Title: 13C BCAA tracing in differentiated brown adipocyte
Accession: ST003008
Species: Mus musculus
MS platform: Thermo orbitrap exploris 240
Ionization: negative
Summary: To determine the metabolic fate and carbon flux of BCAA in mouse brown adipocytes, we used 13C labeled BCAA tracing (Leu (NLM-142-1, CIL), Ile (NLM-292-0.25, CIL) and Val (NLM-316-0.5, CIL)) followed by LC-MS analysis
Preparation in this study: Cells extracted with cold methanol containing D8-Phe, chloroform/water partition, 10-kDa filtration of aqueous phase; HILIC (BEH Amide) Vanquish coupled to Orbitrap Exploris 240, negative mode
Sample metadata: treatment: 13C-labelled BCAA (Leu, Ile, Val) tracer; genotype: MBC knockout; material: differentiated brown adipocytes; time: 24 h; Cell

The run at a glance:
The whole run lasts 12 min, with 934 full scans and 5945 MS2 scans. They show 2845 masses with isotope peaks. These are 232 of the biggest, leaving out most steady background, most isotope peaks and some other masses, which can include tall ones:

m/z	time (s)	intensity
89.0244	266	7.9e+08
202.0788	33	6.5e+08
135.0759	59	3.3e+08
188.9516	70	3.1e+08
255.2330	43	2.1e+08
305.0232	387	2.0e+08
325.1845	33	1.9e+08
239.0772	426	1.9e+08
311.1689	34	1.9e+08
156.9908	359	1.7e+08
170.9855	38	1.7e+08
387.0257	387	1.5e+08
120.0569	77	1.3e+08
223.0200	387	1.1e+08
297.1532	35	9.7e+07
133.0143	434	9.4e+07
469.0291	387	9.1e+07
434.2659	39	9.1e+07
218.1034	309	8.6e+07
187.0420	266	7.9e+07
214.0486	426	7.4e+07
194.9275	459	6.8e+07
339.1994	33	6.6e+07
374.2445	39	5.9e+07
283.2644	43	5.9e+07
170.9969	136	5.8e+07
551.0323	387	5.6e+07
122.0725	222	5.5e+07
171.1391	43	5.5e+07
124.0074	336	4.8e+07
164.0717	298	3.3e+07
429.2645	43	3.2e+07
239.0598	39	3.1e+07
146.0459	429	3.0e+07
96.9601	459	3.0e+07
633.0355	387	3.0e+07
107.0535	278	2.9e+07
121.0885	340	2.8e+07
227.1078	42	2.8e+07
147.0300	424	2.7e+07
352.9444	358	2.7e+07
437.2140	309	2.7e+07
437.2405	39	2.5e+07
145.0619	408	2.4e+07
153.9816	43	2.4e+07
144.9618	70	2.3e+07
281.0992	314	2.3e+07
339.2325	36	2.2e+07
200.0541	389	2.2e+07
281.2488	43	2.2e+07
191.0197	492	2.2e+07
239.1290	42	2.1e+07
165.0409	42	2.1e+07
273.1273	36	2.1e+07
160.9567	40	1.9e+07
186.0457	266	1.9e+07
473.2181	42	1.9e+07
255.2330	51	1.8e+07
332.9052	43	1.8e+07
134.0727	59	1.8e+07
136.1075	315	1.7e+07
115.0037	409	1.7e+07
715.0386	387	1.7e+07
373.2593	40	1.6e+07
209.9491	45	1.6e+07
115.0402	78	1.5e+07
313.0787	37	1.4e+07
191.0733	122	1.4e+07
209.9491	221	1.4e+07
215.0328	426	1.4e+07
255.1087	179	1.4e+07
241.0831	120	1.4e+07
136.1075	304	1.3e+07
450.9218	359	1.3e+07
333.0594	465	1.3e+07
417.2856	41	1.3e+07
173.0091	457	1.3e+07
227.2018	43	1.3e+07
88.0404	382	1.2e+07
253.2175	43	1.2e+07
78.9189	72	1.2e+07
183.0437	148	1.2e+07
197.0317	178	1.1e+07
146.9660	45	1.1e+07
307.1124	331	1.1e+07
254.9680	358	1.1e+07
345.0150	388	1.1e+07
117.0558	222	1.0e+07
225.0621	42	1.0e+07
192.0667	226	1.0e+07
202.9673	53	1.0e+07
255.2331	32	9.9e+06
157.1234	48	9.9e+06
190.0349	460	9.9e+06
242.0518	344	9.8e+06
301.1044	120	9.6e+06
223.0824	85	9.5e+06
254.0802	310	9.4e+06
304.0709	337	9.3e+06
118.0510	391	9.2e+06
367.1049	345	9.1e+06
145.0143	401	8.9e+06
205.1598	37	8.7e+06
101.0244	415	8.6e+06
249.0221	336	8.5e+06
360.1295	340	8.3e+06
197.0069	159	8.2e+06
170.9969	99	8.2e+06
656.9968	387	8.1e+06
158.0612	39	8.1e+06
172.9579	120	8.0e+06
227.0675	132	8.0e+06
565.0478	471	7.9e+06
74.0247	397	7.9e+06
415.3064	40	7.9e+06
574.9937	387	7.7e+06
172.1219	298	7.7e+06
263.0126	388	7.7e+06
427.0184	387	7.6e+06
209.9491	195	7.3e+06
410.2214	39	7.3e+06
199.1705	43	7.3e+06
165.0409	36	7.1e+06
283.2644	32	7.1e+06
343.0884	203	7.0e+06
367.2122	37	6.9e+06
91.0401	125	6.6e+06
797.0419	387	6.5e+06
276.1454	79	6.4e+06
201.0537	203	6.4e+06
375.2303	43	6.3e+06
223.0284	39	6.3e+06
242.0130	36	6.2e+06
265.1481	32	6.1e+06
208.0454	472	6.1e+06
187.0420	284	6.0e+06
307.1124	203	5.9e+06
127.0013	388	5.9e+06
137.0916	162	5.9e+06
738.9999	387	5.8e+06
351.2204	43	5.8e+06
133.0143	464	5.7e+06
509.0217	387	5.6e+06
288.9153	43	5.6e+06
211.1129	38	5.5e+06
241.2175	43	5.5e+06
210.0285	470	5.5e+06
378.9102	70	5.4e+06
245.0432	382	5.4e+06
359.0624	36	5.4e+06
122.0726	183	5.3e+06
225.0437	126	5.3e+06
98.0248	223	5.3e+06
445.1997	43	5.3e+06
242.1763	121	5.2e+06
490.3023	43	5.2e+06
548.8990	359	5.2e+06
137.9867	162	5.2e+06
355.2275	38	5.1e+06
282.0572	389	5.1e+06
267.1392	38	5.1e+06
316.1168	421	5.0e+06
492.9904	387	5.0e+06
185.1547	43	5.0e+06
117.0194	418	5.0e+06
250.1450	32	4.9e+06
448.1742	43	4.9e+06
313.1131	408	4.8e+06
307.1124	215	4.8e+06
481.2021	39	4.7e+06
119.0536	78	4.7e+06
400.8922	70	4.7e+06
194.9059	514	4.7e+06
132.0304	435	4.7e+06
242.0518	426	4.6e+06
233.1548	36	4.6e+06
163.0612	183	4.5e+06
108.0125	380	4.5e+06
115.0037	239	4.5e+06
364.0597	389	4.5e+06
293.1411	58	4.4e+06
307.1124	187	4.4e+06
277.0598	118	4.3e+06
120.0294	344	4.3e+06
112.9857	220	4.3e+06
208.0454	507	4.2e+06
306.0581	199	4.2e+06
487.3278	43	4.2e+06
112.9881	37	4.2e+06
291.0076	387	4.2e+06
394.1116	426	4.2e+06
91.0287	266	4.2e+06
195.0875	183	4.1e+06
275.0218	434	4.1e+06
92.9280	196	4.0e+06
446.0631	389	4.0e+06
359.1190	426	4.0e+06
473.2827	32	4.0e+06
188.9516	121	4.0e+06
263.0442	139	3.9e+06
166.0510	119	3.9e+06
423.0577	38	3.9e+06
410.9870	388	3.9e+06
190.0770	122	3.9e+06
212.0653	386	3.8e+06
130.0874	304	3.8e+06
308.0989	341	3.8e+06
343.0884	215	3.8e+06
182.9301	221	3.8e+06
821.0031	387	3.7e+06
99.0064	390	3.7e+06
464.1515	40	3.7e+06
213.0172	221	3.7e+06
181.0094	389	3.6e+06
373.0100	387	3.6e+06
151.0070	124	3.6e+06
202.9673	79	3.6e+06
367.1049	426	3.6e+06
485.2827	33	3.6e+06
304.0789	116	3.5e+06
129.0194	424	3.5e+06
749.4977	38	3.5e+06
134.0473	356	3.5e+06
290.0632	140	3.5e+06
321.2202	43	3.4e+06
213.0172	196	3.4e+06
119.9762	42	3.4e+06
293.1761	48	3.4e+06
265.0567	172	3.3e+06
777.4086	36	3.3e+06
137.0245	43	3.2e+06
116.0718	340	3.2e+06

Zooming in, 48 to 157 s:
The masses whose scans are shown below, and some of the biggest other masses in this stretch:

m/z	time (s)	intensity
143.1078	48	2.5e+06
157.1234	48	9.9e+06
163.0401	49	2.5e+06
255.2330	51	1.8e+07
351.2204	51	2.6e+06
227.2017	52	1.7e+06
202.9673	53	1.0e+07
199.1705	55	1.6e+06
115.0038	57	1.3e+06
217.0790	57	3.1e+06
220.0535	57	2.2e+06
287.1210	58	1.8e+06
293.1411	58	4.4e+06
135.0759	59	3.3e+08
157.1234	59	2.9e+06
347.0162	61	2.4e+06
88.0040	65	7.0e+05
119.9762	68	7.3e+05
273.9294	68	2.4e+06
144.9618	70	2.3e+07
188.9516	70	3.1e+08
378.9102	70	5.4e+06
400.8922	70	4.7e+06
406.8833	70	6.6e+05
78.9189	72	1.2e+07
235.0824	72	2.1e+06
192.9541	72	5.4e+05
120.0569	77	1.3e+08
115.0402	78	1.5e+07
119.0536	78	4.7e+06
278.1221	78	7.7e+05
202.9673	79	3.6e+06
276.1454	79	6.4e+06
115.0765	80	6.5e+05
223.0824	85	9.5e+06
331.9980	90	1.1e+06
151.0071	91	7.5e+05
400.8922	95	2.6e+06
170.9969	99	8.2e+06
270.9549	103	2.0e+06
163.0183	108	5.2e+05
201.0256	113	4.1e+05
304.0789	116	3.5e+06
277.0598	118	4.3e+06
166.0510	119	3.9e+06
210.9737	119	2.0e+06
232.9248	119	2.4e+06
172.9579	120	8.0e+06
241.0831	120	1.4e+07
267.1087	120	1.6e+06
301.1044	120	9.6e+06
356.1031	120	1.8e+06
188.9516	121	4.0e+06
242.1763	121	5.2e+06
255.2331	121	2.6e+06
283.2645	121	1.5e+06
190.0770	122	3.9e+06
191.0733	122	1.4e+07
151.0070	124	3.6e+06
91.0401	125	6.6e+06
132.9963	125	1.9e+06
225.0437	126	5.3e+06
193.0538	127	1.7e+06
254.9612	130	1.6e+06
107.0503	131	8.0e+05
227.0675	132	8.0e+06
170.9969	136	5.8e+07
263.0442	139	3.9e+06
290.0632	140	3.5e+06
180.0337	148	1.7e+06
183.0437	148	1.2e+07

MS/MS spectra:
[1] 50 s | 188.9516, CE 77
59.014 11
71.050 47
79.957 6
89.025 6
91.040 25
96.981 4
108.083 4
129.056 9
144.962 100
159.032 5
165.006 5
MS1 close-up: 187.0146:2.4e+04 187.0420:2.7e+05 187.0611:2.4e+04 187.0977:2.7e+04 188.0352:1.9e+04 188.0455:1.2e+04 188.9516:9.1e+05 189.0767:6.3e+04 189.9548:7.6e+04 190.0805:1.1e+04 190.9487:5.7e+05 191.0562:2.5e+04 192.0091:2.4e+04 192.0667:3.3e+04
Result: Likely formula C7H4Cl2O2 ([M-H]-, ion C7H3Cl2O2-). Confidence 0.98. Likely class: Benzene and substituted derivatives.
Fragment ions: m/z 144.962 C6H3Cl2- (loss of CO2)
Candidates for C7H4Cl2O2 [M-H]-, with the chance of each: 0.44 2,4-Dichlorobenzoic acid, O=C(O)c1ccc(Cl)cc1Cl; 0.11 2,6-dichlorobenzoic acid, O=C(O)c1c(Cl)cccc1Cl; 0.06 3,4-dichlorobenzoic acid, O=C(O)c1ccc(Cl)c(Cl)c1; 0.06 2,5-dichlorobenzoic acid, O=C(O)c1cc(Cl)ccc1Cl; 0.04 2,3-dichlorobenzoic acid, O=C(O)c1cccc(Cl)c1Cl; 0.29 something else

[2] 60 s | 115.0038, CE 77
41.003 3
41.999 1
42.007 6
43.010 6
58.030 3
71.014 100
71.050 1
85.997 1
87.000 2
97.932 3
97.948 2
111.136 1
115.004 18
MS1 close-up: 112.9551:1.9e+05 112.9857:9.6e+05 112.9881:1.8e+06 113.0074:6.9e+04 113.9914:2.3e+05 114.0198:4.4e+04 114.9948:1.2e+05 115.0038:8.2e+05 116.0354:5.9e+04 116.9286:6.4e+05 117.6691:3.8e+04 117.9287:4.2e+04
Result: Ion formula C4H3O4-; adduct and structure open. This scan alone may not settle the call. Confidence 0.98.
Fragment ions: m/z 115.004 precursor; m/z 71.014 C3H3O2- (loss of CO2)

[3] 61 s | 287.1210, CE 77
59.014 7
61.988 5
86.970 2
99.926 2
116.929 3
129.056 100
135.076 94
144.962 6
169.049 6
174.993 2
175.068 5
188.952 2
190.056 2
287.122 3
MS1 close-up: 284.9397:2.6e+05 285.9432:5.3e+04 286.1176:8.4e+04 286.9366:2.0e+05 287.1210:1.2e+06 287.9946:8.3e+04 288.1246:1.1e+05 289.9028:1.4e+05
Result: By mass alone: 129.056 C6H9O3-, 59.014 C2H3O2-.

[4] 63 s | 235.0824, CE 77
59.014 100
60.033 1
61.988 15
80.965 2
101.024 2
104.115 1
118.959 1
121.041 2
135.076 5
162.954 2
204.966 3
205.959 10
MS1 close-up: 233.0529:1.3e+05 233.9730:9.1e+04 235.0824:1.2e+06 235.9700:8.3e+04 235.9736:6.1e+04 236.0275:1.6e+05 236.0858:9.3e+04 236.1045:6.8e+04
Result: Ion formula probably C9H15O7-. The call may need more than this one scan. Confidence 0.66.
Fragment ions: m/z 59.014 C2H3O2-

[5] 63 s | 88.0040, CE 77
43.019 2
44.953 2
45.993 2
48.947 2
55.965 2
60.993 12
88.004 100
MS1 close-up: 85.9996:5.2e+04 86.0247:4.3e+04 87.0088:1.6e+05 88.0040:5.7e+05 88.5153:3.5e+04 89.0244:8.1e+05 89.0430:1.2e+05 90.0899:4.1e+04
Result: Ion formula C2H2NO3-; adduct and structure open. Confidence 0.98. Likely class: Carboxylic acids and derivatives. This scan alone may not settle the call.
Fragment ions: m/z 88.004 precursor; m/z 60.993 CHO3- (loss of HCN)

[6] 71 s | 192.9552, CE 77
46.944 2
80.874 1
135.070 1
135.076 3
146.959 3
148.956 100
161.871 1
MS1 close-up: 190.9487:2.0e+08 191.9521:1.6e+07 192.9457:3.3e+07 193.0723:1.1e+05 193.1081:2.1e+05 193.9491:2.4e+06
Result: Reads as inorganic or metal-containing ion. Confidence 0.65. The spectrum may be mixed.

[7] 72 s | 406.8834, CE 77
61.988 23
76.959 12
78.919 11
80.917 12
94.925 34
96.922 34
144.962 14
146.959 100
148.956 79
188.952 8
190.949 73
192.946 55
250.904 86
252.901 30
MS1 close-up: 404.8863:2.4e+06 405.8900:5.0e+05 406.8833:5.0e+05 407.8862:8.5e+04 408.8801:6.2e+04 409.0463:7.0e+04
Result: Reads as inorganic or metal-containing ion. Confidence 0.80.

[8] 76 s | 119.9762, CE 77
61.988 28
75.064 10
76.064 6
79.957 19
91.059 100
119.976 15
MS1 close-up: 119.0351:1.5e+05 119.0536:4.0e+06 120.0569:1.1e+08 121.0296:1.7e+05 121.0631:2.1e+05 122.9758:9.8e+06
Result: Ion formula probably C2H2NO3S-. The spectrum may be mixed.

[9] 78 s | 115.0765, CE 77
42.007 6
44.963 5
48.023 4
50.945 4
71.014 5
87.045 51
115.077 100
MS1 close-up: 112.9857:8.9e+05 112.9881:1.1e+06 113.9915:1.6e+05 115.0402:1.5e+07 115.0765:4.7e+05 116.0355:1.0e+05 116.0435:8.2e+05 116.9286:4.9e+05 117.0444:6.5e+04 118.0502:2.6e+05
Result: Likely formula C6H12O2 ([M-H]-, ion C6H11O2-). Confidence 0.86. The spectrum may be mixed.
Fragment ions: m/z 115.077 precursor; m/z 87.045 C4H7O2- (loss of C2H4); m/z 71.014 C3H3O2- (loss of C3H8)
Candidates for C6H12O2 [M-H]-, with the chance of each: 0.16 hexanoate, CCCCCC(=O)O; 0.09 4-Methylvaleric acid, CC(C)CCC(=O)O; 0.08 2-ethylbutyric acid, CCC(CC)C(=O)O; 0.67 something else

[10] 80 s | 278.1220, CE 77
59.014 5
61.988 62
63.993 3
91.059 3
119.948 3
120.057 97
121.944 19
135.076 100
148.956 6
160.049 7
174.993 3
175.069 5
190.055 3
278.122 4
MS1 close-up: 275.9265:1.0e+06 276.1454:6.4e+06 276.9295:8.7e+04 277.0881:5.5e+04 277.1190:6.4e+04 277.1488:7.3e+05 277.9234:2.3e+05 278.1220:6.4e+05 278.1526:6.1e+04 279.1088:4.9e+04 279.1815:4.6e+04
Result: By mass alone: 120.057 C6H6N3-, 59.014 C2H3O2-.

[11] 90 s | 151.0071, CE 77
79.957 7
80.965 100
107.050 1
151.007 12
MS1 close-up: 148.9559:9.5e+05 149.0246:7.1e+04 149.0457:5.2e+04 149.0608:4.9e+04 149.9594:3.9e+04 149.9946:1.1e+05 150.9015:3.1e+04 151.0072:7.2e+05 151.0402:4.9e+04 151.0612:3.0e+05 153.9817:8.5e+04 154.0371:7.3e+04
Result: Likely 3-oxobutane-1-sulfonic acid, CC(=O)CCS(=O)(=O)O (C4H8O4S, [M-H]-). Confidence 0.76. Likely class: Organic sulfonic acids and derivatives.
Fragment ions: m/z 151.007 precursor; m/z 80.965 HO3S- (loss of C4H6O)
Candidates for C4H8O4S [M-H]-, with the chance of each: 0.76 3-oxobutane-1-sulfonic acid, CC(=O)CCS(=O)(=O)O; 0.24 something else

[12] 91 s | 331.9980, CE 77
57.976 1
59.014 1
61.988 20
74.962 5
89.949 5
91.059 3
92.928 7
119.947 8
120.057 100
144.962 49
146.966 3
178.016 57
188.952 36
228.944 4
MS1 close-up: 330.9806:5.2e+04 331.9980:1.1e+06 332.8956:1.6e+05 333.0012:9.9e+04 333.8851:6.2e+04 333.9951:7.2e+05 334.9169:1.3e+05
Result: Reads as metal adduct ion. Confidence 0.51.

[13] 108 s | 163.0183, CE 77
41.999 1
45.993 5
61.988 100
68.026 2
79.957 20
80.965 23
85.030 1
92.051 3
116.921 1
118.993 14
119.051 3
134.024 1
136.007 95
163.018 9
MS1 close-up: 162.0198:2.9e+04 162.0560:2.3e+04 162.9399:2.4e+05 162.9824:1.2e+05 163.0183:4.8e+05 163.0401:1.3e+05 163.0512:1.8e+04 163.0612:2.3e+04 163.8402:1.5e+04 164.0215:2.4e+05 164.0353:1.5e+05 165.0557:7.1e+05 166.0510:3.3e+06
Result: Precursor loses HCN to 136.007. The spectrum may be mixed.

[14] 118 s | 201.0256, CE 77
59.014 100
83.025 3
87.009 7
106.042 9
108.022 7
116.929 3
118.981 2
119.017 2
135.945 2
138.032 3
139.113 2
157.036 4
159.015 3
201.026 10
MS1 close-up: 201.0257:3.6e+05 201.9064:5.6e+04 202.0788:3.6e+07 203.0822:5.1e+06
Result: No confident match or formula.

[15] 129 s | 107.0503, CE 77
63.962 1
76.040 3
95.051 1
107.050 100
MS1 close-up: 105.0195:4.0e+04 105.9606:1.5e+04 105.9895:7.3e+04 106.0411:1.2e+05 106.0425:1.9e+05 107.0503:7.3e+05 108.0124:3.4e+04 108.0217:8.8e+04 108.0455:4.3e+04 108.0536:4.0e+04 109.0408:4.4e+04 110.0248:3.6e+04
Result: Ion formula probably C7H7O-. This scan alone may not settle the call.

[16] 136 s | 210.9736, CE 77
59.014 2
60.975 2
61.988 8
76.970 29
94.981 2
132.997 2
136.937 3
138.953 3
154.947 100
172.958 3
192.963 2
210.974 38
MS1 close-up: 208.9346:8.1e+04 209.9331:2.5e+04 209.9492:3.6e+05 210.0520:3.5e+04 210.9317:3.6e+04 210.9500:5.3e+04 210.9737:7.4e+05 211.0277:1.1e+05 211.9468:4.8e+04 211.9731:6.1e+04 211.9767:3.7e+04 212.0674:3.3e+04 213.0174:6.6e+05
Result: Reads as inorganic or metal-containing ion. Confidence 0.80.

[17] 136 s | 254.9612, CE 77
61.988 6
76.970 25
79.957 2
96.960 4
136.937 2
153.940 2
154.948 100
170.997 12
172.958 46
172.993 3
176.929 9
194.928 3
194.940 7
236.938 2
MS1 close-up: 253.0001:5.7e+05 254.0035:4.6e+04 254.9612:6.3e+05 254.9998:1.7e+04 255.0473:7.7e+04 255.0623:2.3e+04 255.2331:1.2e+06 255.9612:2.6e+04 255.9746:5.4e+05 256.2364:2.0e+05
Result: Reads as inorganic or metal-containing ion. Confidence 0.80. The spectrum may be mixed.

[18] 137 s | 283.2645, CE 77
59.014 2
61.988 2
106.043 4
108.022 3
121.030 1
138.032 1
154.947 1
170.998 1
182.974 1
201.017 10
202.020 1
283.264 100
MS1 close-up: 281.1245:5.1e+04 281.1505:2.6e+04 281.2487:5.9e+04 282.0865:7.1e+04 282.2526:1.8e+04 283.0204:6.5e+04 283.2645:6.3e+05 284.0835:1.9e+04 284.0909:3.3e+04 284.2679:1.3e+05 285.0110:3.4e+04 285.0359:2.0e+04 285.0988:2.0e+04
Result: Ion formula C18H35O2-; adduct and structure open.

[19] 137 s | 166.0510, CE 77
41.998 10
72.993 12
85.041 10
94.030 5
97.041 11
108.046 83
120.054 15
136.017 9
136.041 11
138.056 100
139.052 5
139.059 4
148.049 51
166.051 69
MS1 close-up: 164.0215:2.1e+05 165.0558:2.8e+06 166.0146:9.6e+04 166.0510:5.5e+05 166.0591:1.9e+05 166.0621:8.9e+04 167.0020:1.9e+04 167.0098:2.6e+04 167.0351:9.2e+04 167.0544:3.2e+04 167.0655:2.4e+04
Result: Precursor loses CO to 138.056, CH2O to 136.041. By mass alone: 138.056 C7H8NO2-, 108.046 C6H6NO-, 97.041 C4H5N2O-, 85.041 C3H5N2O-, 72.993 C2HO3-.

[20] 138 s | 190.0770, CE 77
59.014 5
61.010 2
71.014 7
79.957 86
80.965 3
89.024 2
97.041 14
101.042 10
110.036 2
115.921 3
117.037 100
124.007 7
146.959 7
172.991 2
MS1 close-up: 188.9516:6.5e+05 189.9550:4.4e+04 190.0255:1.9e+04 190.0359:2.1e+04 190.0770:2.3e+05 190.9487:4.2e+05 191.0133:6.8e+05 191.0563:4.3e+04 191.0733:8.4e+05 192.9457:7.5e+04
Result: By mass alone: 97.041 C4H5N2O-.

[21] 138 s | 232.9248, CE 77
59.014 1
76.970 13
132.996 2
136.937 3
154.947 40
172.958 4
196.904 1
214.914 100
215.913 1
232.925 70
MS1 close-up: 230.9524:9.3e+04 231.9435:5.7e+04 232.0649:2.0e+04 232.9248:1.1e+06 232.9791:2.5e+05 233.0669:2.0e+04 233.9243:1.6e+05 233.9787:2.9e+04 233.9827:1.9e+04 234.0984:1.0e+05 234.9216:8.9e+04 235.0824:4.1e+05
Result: Reads as inorganic or metal-containing ion. Confidence 0.80.

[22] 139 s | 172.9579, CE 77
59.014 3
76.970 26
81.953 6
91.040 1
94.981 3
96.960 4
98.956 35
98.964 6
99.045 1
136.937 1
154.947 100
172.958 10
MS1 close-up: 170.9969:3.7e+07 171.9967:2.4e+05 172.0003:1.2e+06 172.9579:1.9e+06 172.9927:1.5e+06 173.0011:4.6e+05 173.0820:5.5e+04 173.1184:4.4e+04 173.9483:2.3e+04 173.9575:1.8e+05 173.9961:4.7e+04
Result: Reads as inorganic or metal-containing ion. Confidence 0.80. The spectrum may be mixed.

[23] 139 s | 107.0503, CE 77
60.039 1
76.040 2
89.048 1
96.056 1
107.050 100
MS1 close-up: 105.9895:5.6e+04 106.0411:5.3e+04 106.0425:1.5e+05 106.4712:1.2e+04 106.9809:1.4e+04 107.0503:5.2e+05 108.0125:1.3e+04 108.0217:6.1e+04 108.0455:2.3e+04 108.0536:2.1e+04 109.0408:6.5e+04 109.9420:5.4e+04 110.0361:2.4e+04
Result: Ion formula probably C7H7O-.

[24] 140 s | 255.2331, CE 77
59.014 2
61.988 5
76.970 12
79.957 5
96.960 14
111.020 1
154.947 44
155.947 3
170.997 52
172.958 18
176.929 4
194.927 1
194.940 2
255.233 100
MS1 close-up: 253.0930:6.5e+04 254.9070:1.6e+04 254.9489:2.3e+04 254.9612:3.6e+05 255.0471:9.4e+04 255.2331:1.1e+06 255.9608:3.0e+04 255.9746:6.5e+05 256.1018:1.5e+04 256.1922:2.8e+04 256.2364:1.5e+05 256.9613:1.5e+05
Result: Ion formula C16H31O2-; adduct and structure open. Much of the strong signal is not assigned to this ion. The spectrum may be mixed.

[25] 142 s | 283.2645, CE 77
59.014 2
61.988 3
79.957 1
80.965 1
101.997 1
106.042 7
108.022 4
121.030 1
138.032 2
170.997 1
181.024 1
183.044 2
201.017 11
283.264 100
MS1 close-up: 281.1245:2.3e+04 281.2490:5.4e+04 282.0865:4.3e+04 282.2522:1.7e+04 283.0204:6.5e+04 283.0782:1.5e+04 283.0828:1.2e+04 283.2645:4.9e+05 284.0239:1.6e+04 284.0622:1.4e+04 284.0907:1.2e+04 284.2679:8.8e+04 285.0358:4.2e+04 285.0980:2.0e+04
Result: Ion formula C18H35O2-; adduct and structure open.

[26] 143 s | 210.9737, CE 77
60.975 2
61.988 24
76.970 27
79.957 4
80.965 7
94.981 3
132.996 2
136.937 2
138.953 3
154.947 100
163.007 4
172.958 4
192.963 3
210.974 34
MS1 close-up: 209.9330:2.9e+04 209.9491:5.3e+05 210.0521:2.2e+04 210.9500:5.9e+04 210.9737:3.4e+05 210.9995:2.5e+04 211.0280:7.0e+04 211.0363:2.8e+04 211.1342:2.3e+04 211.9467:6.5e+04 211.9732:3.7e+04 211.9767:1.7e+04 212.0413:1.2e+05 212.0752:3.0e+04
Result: Reads as inorganic or metal-containing ion. Confidence 0.80.

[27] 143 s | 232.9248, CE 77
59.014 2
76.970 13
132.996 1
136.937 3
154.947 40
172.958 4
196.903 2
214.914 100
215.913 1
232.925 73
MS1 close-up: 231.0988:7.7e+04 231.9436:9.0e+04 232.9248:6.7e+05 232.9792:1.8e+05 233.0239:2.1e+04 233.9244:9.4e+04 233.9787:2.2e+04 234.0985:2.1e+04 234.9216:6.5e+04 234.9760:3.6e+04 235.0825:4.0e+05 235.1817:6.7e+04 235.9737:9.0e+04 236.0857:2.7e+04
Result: Reads as inorganic or metal-containing ion. Confidence 0.80.

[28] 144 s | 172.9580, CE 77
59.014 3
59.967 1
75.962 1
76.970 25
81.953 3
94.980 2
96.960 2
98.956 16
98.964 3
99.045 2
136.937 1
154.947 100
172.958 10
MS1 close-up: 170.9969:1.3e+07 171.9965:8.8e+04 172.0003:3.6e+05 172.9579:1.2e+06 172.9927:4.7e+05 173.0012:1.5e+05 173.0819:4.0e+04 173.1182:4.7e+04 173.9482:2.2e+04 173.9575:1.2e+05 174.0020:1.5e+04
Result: Reads as inorganic or metal-containing ion. Confidence 0.80.

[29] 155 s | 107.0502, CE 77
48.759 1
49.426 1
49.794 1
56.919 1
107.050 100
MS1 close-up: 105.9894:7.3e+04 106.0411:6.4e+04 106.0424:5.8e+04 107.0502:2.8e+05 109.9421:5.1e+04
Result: Ion formula probably C7H7O-. This scan alone may not settle the call.

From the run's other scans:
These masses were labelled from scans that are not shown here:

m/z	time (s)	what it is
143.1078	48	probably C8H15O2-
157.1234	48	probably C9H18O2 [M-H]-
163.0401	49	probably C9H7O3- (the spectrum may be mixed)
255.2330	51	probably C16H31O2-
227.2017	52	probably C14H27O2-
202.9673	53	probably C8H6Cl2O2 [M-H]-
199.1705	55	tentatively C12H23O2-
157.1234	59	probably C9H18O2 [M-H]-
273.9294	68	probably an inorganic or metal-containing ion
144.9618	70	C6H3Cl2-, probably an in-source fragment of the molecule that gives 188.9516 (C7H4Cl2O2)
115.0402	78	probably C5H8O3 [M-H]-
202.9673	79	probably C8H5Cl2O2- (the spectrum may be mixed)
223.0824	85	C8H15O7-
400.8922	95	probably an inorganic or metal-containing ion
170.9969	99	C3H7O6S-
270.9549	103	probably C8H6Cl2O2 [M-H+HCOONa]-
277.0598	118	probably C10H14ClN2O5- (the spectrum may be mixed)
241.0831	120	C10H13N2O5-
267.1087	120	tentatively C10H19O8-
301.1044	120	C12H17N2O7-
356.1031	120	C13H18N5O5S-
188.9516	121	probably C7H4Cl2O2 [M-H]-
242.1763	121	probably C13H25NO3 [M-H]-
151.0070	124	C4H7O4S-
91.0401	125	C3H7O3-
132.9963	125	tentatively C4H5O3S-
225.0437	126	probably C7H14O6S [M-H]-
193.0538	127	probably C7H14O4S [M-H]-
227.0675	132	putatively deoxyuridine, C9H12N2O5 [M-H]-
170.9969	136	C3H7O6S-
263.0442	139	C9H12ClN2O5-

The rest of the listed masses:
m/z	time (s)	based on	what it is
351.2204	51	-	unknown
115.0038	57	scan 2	probably C4H3O4-
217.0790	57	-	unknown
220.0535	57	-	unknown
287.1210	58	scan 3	unknown
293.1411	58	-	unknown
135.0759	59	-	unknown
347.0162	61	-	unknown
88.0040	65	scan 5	probably C2H2NO3-
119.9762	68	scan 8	tentatively C2H2NO3S- (the spectrum may be mixed)
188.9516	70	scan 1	probably C7H4Cl2O2 [M-H]-
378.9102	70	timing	probably [2M-H]- of the molecule that gives 188.9516 (C7H4Cl2O2)
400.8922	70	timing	probably [2M+Na-2H]- of the molecule that gives 188.9516 (C7H4Cl2O2)
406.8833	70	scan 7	probably an inorganic or metal-containing ion
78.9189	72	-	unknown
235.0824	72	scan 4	tentatively C9H15O7-
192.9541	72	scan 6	probably an inorganic or metal-containing ion
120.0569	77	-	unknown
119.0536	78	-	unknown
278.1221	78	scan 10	unknown
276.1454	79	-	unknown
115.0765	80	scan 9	probably C6H12O2 [M-H]- (the spectrum may be mixed)
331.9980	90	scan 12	probably a metal adduct ion
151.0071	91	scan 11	likely 3-oxobutane-1-sulfonic acid, C4H8O4S [M-H]-
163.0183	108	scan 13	unknown
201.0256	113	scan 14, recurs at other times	unknown (perhaps background, or a peak's tail)
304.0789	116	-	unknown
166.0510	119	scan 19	unknown
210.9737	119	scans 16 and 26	probably an inorganic or metal-containing ion
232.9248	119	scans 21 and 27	probably an inorganic or metal-containing ion
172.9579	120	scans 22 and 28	probably an inorganic or metal-containing ion
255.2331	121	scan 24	probably C16H31O2- (the spectrum may be mixed)
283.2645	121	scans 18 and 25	probably C18H35O2-
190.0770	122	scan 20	unknown
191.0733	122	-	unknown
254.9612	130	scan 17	probably an inorganic or metal-containing ion
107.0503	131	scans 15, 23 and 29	tentatively C7H7O-
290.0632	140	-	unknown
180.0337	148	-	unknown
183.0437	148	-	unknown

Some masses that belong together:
- At 70 s, 4 masses probably come from one molecule, C7H4Cl2O2: 188.9516 [M-H]-, 378.9102 [2M-H]-, 400.8922 [2M+Na-2H]- and 144.9618 fragment.